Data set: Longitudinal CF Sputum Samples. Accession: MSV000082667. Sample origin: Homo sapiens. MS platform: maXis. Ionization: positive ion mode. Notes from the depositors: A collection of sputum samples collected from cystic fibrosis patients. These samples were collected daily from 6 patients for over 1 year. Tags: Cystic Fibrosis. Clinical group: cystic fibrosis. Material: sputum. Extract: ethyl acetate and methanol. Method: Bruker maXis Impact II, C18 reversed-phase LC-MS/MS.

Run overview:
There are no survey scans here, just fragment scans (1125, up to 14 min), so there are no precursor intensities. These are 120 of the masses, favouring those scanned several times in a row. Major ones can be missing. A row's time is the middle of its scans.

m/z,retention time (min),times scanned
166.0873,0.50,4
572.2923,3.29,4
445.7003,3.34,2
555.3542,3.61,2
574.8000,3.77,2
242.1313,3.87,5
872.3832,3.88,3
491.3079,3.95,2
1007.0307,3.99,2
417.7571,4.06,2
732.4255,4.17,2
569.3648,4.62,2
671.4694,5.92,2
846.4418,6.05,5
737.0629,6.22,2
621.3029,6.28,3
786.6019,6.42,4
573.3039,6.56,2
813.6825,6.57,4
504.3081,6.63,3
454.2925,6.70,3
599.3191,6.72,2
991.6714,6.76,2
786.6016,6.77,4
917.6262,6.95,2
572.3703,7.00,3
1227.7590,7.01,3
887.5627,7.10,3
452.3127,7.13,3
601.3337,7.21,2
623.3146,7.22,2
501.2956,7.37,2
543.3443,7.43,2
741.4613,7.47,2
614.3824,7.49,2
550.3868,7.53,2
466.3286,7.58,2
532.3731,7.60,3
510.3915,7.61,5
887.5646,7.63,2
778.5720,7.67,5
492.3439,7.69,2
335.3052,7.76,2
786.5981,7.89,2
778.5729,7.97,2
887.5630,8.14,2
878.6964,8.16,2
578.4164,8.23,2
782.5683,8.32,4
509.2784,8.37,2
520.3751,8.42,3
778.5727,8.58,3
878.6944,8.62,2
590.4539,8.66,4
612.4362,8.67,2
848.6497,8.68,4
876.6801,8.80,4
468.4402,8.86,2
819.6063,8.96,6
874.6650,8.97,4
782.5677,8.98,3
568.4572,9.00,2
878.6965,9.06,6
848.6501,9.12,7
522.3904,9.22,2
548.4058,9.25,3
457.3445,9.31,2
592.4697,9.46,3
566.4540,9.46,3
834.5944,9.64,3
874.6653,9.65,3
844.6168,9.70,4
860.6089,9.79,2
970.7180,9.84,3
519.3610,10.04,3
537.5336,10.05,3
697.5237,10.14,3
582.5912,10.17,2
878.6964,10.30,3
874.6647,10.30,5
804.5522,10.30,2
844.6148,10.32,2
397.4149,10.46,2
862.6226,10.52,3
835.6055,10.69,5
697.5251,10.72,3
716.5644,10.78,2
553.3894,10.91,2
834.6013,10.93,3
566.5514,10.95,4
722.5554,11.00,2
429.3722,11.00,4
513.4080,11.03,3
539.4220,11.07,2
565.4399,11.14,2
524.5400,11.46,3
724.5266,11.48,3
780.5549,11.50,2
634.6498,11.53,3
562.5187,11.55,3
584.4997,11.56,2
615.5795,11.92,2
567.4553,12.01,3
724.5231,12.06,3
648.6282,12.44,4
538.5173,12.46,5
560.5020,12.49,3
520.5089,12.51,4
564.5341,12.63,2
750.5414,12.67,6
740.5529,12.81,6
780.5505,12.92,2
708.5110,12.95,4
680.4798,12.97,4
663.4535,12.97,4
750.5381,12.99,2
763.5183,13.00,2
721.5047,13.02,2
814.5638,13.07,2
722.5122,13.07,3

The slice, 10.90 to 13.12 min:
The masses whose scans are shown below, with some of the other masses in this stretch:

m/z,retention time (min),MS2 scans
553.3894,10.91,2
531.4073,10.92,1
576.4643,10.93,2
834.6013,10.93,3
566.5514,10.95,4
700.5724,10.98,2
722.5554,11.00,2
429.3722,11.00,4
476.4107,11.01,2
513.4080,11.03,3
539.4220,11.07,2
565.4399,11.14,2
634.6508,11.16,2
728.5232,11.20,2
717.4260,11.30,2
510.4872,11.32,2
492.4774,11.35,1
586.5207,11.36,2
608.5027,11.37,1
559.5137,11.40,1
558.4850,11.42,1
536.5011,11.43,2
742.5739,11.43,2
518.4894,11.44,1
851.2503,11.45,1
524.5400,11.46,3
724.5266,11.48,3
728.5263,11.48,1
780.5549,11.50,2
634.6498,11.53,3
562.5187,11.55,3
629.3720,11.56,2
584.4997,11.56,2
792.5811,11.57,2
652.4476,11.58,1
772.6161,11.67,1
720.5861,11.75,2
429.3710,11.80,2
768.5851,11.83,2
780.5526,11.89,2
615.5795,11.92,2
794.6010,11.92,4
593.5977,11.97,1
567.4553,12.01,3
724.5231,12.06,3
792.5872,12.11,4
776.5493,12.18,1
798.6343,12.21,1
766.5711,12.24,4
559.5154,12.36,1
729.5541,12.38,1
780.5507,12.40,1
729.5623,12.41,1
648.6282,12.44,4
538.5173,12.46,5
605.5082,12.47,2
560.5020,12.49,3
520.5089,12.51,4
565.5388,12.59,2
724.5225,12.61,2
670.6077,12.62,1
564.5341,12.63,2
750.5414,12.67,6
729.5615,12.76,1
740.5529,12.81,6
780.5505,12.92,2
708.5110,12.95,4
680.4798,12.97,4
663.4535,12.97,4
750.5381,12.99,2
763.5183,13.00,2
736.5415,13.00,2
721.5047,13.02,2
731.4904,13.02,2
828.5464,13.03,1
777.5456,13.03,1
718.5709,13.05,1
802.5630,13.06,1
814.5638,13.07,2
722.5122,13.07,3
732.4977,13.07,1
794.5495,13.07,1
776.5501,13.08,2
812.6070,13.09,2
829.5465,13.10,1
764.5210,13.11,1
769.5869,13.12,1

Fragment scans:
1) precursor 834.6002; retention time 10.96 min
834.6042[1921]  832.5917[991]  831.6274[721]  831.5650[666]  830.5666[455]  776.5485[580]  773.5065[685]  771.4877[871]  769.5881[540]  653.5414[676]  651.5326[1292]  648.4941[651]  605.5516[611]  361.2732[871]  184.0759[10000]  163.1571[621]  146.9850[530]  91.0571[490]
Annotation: Likely formula C48H84NO8P ([M+H]+, ion C48H85NO8P+). (p = 0.75). Likely class: Glycerophospholipids.
Assigned peaks:
- 146.9850 C4H4O4P+
- 361.2732 C23H37O3+
- 605.5516 C39H73O4+
- 648.4941 C35H71NO7P+
- 834.6042 precursor

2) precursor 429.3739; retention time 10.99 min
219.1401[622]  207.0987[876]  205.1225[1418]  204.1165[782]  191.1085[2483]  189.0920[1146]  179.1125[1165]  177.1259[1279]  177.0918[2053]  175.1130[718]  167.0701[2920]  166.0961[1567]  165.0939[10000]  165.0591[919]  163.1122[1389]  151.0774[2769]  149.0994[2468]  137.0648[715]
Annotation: Composition C29H49O2+; not identified further. A better scan would help confirm this. Much of the strong signal is not assigned to this ion.

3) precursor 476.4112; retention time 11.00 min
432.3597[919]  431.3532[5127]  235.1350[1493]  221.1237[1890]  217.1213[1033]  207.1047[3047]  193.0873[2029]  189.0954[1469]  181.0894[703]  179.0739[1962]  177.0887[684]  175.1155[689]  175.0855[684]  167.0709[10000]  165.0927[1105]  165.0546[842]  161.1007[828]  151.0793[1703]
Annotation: Ion formula probably C30H54NO3+. A better scan would help confirm this. (p = 0.84).
Assigned peaks:
- 165.0546 C9H9O3+
- 165.0927 C10H13O2+
- 167.0709 C9H11O3+
- 193.0873 C11H13O3+
- 217.1213 C14H17O2+
- 235.1350 C14H19O3+
- 431.3532 C28H47O3+

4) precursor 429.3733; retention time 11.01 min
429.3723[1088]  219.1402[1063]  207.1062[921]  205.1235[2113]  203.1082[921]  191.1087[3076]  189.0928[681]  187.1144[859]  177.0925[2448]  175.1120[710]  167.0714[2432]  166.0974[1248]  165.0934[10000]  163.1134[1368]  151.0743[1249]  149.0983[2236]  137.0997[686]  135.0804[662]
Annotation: Ion formula probably C29H49O2+. Much of the strong signal is not assigned to this ion.

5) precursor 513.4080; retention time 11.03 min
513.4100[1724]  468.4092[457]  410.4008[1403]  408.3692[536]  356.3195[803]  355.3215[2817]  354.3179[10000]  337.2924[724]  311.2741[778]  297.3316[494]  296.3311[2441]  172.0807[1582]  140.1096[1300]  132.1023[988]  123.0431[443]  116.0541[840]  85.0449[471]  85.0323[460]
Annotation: Candidate ion formulas, none certain: C29H57N2O3S+ 0.28; C32H53N2O3+ 0.16. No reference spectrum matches.

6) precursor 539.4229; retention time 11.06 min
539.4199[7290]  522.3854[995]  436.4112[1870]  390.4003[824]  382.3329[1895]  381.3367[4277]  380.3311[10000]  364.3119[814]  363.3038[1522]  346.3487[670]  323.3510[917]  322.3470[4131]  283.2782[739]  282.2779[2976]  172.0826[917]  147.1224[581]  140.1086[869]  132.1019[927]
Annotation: Ion formula probably C31H59N2O3S+. (p = 0.51).
Assigned peaks:
- 132.1019 C6H14NO2+
- 140.1086 C8H14NO+
- 282.2779 C18H36NO+
- 322.3470 C22H44N+
- 346.3487 C24H44N+
- 380.3311 C24H46NS+
- 539.4199 precursor

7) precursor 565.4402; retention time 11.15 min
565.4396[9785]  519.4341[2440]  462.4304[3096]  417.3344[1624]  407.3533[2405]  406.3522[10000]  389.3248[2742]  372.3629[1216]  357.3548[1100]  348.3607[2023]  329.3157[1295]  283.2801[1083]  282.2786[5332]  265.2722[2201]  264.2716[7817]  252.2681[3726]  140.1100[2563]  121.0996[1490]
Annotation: Losses from the precursor: CH2O2 to 519.4341. Candidate ion formulas, none certain: C36H57N2O3+ 0.30. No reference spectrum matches.

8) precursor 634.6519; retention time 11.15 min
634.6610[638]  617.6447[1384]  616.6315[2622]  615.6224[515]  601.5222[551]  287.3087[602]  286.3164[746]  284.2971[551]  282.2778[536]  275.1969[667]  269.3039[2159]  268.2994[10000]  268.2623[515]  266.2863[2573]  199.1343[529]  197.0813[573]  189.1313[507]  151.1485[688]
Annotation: Ion formula probably C42H84NO2+. (p = 0.61).
Assigned peaks:
- 151.1485 C11H19+
- 266.2863 C18H36N+
- 268.2623 C17H34NO+
- 268.2994 C18H38N+
- 282.2778 C18H36NO+
- 284.2971 C18H38NO+

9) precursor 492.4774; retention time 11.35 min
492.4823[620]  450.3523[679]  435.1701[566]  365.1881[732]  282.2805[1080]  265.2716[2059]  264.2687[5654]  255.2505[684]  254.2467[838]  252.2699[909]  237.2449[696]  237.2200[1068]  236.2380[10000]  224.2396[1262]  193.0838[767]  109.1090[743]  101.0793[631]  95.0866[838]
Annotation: Lipid: Cer 32:1;O2 (C32H63NO3, [M+H-H2O]+). Only the total of carbons and double bonds is known.
Assigned peaks:
- 95.0866 C7H11+
- 224.2396 C15H30N+
- 236.2380 C16H30N+
- 237.2200 C16H29O+
- 252.2699 C17H34N+
- 254.2467 C16H32NO+
- 264.2687 C18H34N+
- 282.2805 C18H36NO+
- 492.4823 precursor

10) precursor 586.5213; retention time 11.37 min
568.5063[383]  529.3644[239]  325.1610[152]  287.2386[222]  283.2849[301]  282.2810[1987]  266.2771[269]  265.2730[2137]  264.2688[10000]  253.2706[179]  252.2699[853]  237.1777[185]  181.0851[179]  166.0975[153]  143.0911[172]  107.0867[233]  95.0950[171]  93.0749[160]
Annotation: Likely formula C38H67NO3 ([M+H]+, ion C38H68NO3+). (p = 0.97). Likely class: Sphingolipids.
Assigned peaks:
- 252.2699 C17H34N+
- 264.2688 C18H34N+
- 282.2810 C18H36NO+

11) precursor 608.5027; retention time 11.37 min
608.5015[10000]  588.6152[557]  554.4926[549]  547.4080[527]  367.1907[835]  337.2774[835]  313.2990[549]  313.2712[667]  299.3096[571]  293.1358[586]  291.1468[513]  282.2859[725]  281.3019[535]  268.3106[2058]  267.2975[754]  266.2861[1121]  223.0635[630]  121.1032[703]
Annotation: Comes out with scan 10, and together they fit one molecule, C38H67NO3, as [M+H]+ there and [M+Na]+ here. So this ion is probably C38H67NNaO3+.

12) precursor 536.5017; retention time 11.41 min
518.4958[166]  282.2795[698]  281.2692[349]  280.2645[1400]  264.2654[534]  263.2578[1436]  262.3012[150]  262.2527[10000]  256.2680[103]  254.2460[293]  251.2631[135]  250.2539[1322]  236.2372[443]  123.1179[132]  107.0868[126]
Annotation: Tentatively the lipid Cer 34:2;O2 (C34H65NO3, [M+H]+). (p = 0.54).
Assigned peaks:
- 236.2372 C16H30N+
- 250.2539 C17H32N+
- 262.2527 C18H32N+
- 280.2645 C18H34NO+
- 282.2795 C18H36NO+

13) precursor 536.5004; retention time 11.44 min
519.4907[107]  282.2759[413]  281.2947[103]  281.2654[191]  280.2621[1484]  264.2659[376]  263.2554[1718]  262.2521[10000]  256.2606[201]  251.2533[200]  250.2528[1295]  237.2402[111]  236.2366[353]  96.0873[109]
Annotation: Likely formula C34H65NO3 ([M+H]+, ion C34H66NO3+). (p = 0.99). Likely class: Sphingolipids.
Assigned peaks:
- 250.2528 C17H32N+
- 262.2521 C18H32N+
- 280.2621 C18H34NO+

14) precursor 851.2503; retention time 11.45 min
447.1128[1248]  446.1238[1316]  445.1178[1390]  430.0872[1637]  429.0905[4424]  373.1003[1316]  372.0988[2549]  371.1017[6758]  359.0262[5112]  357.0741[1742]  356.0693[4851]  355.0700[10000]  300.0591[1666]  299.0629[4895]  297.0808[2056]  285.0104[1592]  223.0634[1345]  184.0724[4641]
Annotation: Reads as siloxane background ion. (p = 0.95)

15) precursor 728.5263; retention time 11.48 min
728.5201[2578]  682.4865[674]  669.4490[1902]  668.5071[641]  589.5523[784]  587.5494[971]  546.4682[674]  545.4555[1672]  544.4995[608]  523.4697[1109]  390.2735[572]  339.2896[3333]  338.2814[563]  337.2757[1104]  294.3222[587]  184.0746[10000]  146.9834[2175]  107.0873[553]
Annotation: Likely formula C40H74NO8P ([M+H]+, ion C40H75NO8P+). (p = 0.86). Likely class: Glycerophospholipids.
Assigned peaks:
- 107.0873 C8H11+
- 146.9834 C4H4O4P+
- 337.2757 C21H37O3+
- 339.2896 C21H39O3+
- 390.2735 C20H41NO4P+
- 545.4555 C35H61O4+
- 669.4490 C37H66O8P+
- 682.4865 C38H69NO7P+
- 728.5201 precursor

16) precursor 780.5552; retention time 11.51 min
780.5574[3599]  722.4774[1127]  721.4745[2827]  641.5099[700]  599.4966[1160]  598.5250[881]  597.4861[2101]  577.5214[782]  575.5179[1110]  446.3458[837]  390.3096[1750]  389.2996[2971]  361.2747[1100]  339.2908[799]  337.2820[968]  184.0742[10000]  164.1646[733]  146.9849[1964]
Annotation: Likely formula C44H78NO8P ([M+H]+, ion C44H79NO8P+). (p = 0.78). Likely class: Glycerophospholipids.
Assigned peaks:
- 146.9849 C4H4O4P+
- 339.2908 C21H39O3+
- 361.2747 C23H37O3+
- 390.3096 C21H45NO3P+
- 577.5214 C37H69O4+
- 721.4745 C41H70O8P+
- 780.5574 precursor

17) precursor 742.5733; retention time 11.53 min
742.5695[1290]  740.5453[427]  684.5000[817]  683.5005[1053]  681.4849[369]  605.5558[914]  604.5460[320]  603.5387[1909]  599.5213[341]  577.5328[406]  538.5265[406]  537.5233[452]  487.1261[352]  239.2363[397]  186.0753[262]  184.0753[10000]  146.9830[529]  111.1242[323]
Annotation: Probably PC O-34:3, C42H80NO7P, as [M+H]+. (p = 0.75).
Assigned peaks:
- 146.9830 C4H4O4P+
- 537.5233 C35H69O3+
- 603.5387 C39H71O4+
- 605.5558 C39H73O4+
- 683.5005 C39H72O7P+
- 684.5000 C38H71NO7P+
- 742.5695 precursor

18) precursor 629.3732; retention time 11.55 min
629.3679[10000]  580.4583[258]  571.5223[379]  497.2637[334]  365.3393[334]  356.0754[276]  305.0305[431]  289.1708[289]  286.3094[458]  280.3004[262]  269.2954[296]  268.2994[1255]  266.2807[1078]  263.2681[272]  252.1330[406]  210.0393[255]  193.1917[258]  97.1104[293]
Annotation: Ion formula probably C38H55NaO4P+. This ion alone may not settle the call.

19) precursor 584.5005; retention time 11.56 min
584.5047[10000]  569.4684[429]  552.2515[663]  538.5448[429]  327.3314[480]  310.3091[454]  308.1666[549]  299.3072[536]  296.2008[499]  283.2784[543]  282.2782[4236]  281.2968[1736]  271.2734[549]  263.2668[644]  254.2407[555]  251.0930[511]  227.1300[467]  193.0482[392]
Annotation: Ion formula probably C36H67NNaO3+. This ion alone may not settle the call.

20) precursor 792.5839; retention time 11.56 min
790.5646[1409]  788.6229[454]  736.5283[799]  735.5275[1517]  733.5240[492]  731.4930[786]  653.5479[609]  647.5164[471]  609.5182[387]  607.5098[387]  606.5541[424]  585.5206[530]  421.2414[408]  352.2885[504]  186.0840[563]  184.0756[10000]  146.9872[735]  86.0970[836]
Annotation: Tentatively the lipid PC O-38:6 (C46H82NO7P, [M+H]+). (p = 0.62).
Assigned peaks:
- 86.0970 C5H12N+
- 606.5541 C35H77NO4P+
- 647.5164 C40H72O4P+
- 733.5240 C43H74O7P+
- 735.5275 C43H76O7P+
- 736.5283 C42H75NO7P+

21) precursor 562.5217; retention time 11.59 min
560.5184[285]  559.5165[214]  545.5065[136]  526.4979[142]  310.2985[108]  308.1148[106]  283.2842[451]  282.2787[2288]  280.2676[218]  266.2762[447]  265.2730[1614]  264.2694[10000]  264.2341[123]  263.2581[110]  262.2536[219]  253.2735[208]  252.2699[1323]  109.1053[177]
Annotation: Level 3: Cer 18:1;O2/18:2 | C36H67NO3 | [M+H]+.
Assigned peaks:
- 252.2699 C17H34N+
- 264.2694 C18H34N+
- 282.2787 C18H36NO+

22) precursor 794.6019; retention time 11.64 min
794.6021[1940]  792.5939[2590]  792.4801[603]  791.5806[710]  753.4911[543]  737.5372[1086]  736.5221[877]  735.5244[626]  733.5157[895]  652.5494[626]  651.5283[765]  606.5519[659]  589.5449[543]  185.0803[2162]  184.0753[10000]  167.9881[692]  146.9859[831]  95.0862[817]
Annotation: Ion formula probably C44H86NNaO7P+. (p = 0.88). Likely class: Glycerophospholipids. This ion alone may not settle the call.
Assigned peaks:
- 95.0862 C7H11+
- 146.9859 C4H4O4P+
- 735.5244 C41H77NaO7P+
- 736.5221 C40H76NNaO7P+
- 794.6021 precursor

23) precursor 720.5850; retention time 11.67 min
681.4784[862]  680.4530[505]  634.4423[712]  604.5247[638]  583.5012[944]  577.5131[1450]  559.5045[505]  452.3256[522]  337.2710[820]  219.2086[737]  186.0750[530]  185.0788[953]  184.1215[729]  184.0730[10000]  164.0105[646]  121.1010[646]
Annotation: Likely formula C40H82NO7P ([M+H]+, ion C40H83NO7P+). A better scan would help confirm this. (p = 0.78).
Assigned peaks:
- 121.1010 C9H13+
- 164.0105 C4H7NO4P+
- 219.2086 C16H27+
- 337.2710 C21H37O3+

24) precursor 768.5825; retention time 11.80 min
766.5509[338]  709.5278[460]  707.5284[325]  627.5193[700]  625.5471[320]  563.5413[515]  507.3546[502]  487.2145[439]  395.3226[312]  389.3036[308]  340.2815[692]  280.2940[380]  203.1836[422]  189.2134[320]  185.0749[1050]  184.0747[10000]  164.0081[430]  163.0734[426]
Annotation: Tentatively the lipid PC O-36:4 (C44H82NO7P, [M+H]+). A better scan would help confirm this. (p = 0.62).
Assigned peaks:
- 340.2815 C20H38NO3+
- 563.5413 C37H71O3+

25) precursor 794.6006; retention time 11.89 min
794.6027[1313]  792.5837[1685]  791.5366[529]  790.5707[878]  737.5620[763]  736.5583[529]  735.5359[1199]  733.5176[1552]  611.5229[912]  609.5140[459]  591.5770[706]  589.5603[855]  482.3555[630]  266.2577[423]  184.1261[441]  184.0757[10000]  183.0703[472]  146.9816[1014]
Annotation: Probably PC O-38:5, C46H84NO7P, as [M+H]+. (p = 0.73).
Assigned peaks:
- 482.3555 C24H53NO6P+
- 589.5603 C39H73O3+
- 591.5770 C39H75O3+
- 735.5359 C43H76O7P+
- 736.5583 C43H79NO6P+
- 794.6027 precursor

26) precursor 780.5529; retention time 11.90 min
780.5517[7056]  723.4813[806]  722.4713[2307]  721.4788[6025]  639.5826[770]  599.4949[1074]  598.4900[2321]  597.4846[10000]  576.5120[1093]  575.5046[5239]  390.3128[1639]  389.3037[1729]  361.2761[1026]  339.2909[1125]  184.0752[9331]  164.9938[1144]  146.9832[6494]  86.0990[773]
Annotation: Ion formula probably C42H80NNaO8P+. (p = 0.62). Likely class: Glycerophospholipids.
Assigned peaks:
- 361.2761 C23H37O3+
- 639.5826 C40H80O3P+
- 721.4788 C39H71NaO8P+
- 722.4713 C38H70NNaO8P+
- 780.5517 precursor

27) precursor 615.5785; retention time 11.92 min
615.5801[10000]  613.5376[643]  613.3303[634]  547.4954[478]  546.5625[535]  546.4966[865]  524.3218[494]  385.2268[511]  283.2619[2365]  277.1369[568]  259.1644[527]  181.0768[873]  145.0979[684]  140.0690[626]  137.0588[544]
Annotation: [M+Na]+ of C38H76N2O2; a weak lead is CCCCCCCCCCCCCCCCCC(=O)NCCNC(=O)CCCCCCCCCCCCCCCCC or something close to it. This ion alone may not settle the call. (p = 0.55).
Assigned peaks:
- 283.2619 C18H35O2+
- 615.5801 precursor

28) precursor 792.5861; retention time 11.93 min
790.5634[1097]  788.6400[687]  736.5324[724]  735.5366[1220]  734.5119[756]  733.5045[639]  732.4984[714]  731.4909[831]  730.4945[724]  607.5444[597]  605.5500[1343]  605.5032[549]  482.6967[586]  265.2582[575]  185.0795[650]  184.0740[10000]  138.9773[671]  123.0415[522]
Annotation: Probably PC O-38:6, C46H82NO7P, as [M+H]+. (p = 0.75).
Assigned peaks:
- 605.5032 C38H70O3P+
- 605.5500 C39H73O4+
- 734.5119 C42H73NO7P+
- 735.5366 C43H76O7P+
- 736.5324 C42H75NO7P+

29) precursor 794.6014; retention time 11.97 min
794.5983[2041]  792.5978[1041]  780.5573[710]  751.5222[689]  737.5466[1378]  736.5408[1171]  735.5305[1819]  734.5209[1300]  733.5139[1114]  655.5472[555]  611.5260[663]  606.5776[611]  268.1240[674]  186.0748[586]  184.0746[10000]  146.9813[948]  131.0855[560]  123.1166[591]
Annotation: Likely formula C46H84NO7P ([M+H]+, ion C46H85NO7P+). (p = 0.74).
Assigned peaks:
- 123.1166 C9H15+
- 131.0855 C10H11+
- 186.0748 C8H12NO4+
- 735.5305 C43H76O7P+
- 737.5466 C43H78O7P+
- 794.5983 precursor

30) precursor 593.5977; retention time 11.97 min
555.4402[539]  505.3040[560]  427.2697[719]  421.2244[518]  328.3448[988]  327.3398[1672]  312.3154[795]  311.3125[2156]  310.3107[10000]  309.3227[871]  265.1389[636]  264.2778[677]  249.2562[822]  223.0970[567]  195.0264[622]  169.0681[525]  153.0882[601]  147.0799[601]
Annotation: Elutes with scan 27, and together they fit one molecule, C38H76N2O2, as [M+Na]+ there and [M+H]+ here. [M+H]+ of C38H76N2O2; a weak lead is CCCCCCCCCCCCCCCCCC(=O)NCCNC(=O)CCCCCCCCCCCCCCCCC or something close to it. A better scan would help confirm this. (p = 0.53).
Assigned peaks:
- 147.0799 C10H11O+
- 249.2562 C18H33+
- 310.3107 C20H40NO+
- 327.3398 C20H43N2O+

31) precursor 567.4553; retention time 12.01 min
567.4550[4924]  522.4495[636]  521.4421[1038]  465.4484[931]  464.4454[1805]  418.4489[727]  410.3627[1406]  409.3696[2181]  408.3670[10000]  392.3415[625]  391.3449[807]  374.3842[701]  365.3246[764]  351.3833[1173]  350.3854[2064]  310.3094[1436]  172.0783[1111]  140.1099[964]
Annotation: Likely formula C33H62N2O3S ([M+H]+, ion C33H63N2O3S+). (p = 0.75). Likely class: Carboxylic acids and derivatives.
Assigned peaks:
- 172.0783 C8H14NOS+
- 310.3094 C20H40NO+
- 365.3246 C24H45S+
- 408.3670 C26H50NS+
- 410.3627 C25H48NO3+
- 464.4454 C30H58NO2+
- 465.4484 C31H61S+
- 567.4550 precursor

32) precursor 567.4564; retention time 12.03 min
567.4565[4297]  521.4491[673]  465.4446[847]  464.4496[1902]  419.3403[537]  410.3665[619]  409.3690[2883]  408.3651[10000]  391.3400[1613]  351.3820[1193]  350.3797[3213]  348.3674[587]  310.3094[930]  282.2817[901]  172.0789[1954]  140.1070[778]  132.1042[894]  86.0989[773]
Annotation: Likely formula C33H62N2O3S ([M+H]+, ion C33H63N2O3S+). (p = 0.75). Likely class: Carboxylic acids and derivatives.
Assigned peaks:
- 140.1070 C8H14NO+
- 172.0789 C8H14NOS+
- 282.2817 C18H36NO+
- 310.3094 C20H40NO+
- 350.3797 C24H48N+
- 408.3651 C26H50NS+
- 410.3665 C25H48NO3+
- 464.4496 C30H58NO2+
- 521.4491 C32H61N2OS+
- 567.4565 precursor

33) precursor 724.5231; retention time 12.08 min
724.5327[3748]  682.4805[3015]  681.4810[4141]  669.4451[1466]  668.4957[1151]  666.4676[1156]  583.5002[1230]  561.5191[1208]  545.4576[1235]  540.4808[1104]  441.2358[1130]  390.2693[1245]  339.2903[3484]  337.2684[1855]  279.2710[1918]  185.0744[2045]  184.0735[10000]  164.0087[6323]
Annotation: Ion formula probably C41H75NO7P+. (p = 0.85). Likely class: Glycerophospholipids. A better scan would help confirm this.
Assigned peaks:
- 279.2710 C19H35O+
- 339.2903 C21H39O3+
- 441.2358 C23H38O6P+
- 540.4808 C36H62NO2+
- 545.4576 C35H61O4+
- 668.4957 C38H71NO6P+
- 681.4810 C39H70O7P+
- 682.4805 C38H69NO7P+
- 724.5327 precursor

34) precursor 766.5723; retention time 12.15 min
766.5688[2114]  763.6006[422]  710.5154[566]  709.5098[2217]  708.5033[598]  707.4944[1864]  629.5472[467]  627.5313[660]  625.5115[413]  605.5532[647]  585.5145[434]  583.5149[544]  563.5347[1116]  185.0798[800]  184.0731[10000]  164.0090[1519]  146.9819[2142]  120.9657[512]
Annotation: Ion formula probably C44H81NO7P+. A better scan would help confirm this. (p = 0.86).
Assigned peaks:
- 164.0090 C4H7NO4P+
- 185.0798 C9H13O4+
- 583.5149 C39H67O3+
- 605.5532 C39H73O4+
- 707.4944 C41H72O7P+
- 708.5033 C40H71NO7P+
- 709.5098 C41H74O7P+
- 766.5688 precursor

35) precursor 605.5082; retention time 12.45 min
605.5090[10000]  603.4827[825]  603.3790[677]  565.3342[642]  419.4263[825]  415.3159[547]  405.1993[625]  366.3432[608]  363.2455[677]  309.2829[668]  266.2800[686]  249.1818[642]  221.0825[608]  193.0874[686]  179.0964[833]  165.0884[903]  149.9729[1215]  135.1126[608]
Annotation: Ion formula probably C36H70NaO5+. This ion alone may not settle the call.

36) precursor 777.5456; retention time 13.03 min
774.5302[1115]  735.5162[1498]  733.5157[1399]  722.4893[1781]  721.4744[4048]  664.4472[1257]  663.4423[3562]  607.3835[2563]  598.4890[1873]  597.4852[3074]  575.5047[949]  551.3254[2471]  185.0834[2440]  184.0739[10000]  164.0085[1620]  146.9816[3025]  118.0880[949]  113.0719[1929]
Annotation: Losses from the precursor: C6H12O6 to 597.4852. Low-mass fragments fit 118.0880 C5H12NO2+, 113.0719 C5H9N2O+. Formula: undetermined. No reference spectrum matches.

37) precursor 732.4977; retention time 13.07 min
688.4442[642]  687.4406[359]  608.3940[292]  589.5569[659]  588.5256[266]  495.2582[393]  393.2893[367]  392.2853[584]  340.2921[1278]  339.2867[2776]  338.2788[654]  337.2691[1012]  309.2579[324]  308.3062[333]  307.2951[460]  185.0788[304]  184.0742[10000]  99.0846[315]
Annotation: ether phosphatidylcholine; PC O-34:8; C42H70NO7P; [M+H]+.
Assigned peaks:
- 338.2788 C17H41NO3P+
- 339.2867 C21H39O3+

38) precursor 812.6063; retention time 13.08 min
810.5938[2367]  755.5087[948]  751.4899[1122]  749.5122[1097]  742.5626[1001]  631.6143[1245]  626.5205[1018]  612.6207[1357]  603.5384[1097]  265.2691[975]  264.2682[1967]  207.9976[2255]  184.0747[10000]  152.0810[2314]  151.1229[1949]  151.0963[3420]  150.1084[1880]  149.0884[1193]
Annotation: Probably PC 38:3, C46H86NO8P, as [M+H]+. A better scan would help confirm this. (p = 0.73).
Assigned peaks:
- 151.0963 C6H15O4+
- 264.2682 C18H34N+
- 603.5384 C39H71O4+
- 626.5205 C37H73NO4P+

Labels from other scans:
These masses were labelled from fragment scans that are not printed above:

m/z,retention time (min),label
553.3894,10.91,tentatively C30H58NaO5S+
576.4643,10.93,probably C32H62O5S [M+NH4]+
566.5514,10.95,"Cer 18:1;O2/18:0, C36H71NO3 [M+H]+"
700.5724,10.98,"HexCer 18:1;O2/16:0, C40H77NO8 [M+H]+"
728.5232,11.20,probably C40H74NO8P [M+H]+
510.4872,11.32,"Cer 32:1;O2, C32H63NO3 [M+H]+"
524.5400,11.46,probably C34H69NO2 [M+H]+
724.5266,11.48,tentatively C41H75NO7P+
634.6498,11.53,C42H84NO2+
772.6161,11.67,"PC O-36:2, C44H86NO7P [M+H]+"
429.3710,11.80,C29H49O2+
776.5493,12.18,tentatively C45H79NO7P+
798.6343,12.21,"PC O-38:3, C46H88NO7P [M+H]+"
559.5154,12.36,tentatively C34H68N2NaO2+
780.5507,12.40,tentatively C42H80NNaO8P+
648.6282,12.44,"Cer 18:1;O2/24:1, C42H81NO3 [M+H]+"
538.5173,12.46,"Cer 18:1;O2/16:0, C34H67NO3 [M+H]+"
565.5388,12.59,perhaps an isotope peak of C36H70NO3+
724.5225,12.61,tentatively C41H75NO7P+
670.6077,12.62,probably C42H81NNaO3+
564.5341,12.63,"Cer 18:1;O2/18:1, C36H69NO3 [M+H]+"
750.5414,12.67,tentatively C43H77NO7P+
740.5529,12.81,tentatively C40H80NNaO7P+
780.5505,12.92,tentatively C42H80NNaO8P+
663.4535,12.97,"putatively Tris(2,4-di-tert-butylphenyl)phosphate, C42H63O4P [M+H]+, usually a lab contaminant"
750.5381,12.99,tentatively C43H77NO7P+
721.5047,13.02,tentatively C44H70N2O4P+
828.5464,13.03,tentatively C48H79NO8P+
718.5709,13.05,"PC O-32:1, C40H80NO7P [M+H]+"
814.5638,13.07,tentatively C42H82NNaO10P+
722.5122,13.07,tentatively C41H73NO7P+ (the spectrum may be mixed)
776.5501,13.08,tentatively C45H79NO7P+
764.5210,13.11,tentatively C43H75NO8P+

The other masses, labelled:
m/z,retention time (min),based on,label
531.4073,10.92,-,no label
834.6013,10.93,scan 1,probably C48H84NO8P [M+H]+
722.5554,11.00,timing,probably [M+Na]+ of the molecule that gives 700.5724 (HexCer 18:1;O2/16:0)
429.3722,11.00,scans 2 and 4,probably C29H49O2+ (the spectrum may be mixed)
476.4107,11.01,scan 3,tentatively C30H54NO3+
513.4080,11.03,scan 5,no label
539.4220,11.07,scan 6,tentatively C31H59N2O3S+
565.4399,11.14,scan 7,no label
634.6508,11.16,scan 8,tentatively C42H84NO2+
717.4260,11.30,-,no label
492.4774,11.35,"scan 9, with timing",probably [M+H-H2O]+ of the molecule that gives 510.4872 (Cer 32:1;O2)
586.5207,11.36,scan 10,probably C38H67NO3 [M+H]+
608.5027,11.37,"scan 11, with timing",probably [M+Na]+ of the molecule that gives 586.5207 (C38H67NO3)
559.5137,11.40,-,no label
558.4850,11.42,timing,probably [M+Na]+ of the molecule that gives 536.5011 (tentatively Cer 34:2;O2)
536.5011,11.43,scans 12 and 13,"tentatively Cer 34:2;O2, C34H65NO3 [M+H]+"
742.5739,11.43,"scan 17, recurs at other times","likely PC O-34:3, C42H80NO7P [M+H]+ (perhaps background, or a peak's tail)"
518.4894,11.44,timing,probably [M+H-H2O]+ of the molecule that gives 536.5011 (tentatively Cer 34:2;O2)
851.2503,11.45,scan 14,probably a siloxane background ion
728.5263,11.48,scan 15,probably C40H74NO8P [M+H]+
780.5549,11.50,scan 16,probably C44H78NO8P [M+H]+
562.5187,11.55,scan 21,"Cer 18:1;O2/18:2, C36H67NO3 [M+H]+"
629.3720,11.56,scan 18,tentatively C38H55NaO4P+
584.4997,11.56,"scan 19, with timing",probably [M+Na]+ of the molecule that gives 562.5187 (Cer 18:1;O2/18:2)
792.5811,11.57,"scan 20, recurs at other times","tentatively PC O-38:6, C46H82NO7P [M+H]+ (perhaps background, or a peak's tail)"
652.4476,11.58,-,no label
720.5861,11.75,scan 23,probably C40H82NO7P [M+H]+
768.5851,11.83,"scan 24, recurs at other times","tentatively PC O-36:4, C44H82NO7P [M+H]+ (perhaps background, or a peak's tail)"
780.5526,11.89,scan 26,tentatively C42H80NNaO8P+
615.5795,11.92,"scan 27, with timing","probably [M+Na]+ of the molecule that gives 593.5977 (C38H76N2O2), usually a lab contaminant"
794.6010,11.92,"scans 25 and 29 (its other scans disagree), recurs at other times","likely PC O-38:5, C46H84NO7P [M+H]+ (perhaps background, or a peak's tail)"
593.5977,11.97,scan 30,"tentatively CCCCCCCCCCCCCCCCCC(=O)NCCNC(=O)CCCCCCCCCCCCCCCCC or an isomer, C38H76N2O2 [M+H]+, usually a lab contaminant"
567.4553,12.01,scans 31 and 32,probably C33H62N2O3S [M+H]+
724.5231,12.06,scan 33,tentatively C41H75NO7P+
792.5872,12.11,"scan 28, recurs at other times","likely PC O-38:6, C46H82NO7P [M+H]+ (perhaps background, or a peak's tail)"
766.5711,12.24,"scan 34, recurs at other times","tentatively C44H81NO7P+ (perhaps background, or a peak's tail)"
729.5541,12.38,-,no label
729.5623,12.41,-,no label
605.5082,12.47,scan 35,tentatively C36H70NaO5+
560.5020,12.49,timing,probably [M+Na]+ of the molecule that gives 538.5173 (Cer 18:1;O2/16:0)
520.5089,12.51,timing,probably [M+H-H2O]+ of the molecule that gives 538.5173 (Cer 18:1;O2/16:0)
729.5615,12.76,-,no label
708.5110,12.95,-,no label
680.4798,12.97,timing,"probably [M+NH4]+ of the molecule that gives 663.4535 (putatively Tris(2,4-di-tert-butylphenyl)phosphate), usually a lab contaminant"
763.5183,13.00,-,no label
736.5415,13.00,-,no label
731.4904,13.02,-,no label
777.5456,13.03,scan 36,no label
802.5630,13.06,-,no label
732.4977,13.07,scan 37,"PC O-34:8, C42H70NO7P [M+H]+"
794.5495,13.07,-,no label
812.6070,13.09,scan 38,"likely PC 38:3, C46H86NO8P [M+H]+"
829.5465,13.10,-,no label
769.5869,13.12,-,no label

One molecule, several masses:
- At 10.98 min, 2 masses probably come from one molecule, HexCer 18:1;O2/16:0 (C40H77NO8): 700.5724 [M+H]+ and 722.5554 [M+Na]+.
- At 11.32 min, 2 masses probably come from one molecule, Cer 32:1;O2 (C32H63NO3): 510.4872 [M+H]+ and 492.4774 [M+H-H2O]+.
- At 11.36 min, 2 masses probably come from one molecule, C38H67NO3: 586.5207 [M+H]+ and 608.5027 [M+Na]+.
- At 11.43 min, 3 masses probably come from one molecule, tentatively Cer 34:2;O2 (C34H65NO3): 536.5011 [M+H]+, 558.4850 [M+Na]+ and 518.4894 [M+H-H2O]+.
- At 11.55 min, 2 masses probably come from one molecule, Cer 18:1;O2/18:2 (C36H67NO3): 562.5187 [M+H]+ and 584.4997 [M+Na]+.
- At 11.97 min, 2 masses probably come from one molecule, tentatively CCCCCCCCCCCCCCCCCC(=O)NCCNC(=O)CCCCCCCCCCCCCCCCC or an isomer (C38H76N2O2), usually a lab contaminant: 593.5977 [M+H]+ and 615.5795 [M+Na]+.
- At 12.46 min, 3 masses probably come from one molecule, Cer 18:1;O2/16:0 (C34H67NO3): 538.5173 [M+H]+, 560.5020 [M+Na]+ and 520.5089 [M+H-H2O]+.
- At 12.97 min, 2 masses probably come from one molecule, putatively Tris(2,4-di-tert-butylphenyl)phosphate (C42H63O4P), usually a lab contaminant: 663.4535 [M+H]+ and 680.4798 [M+NH4]+.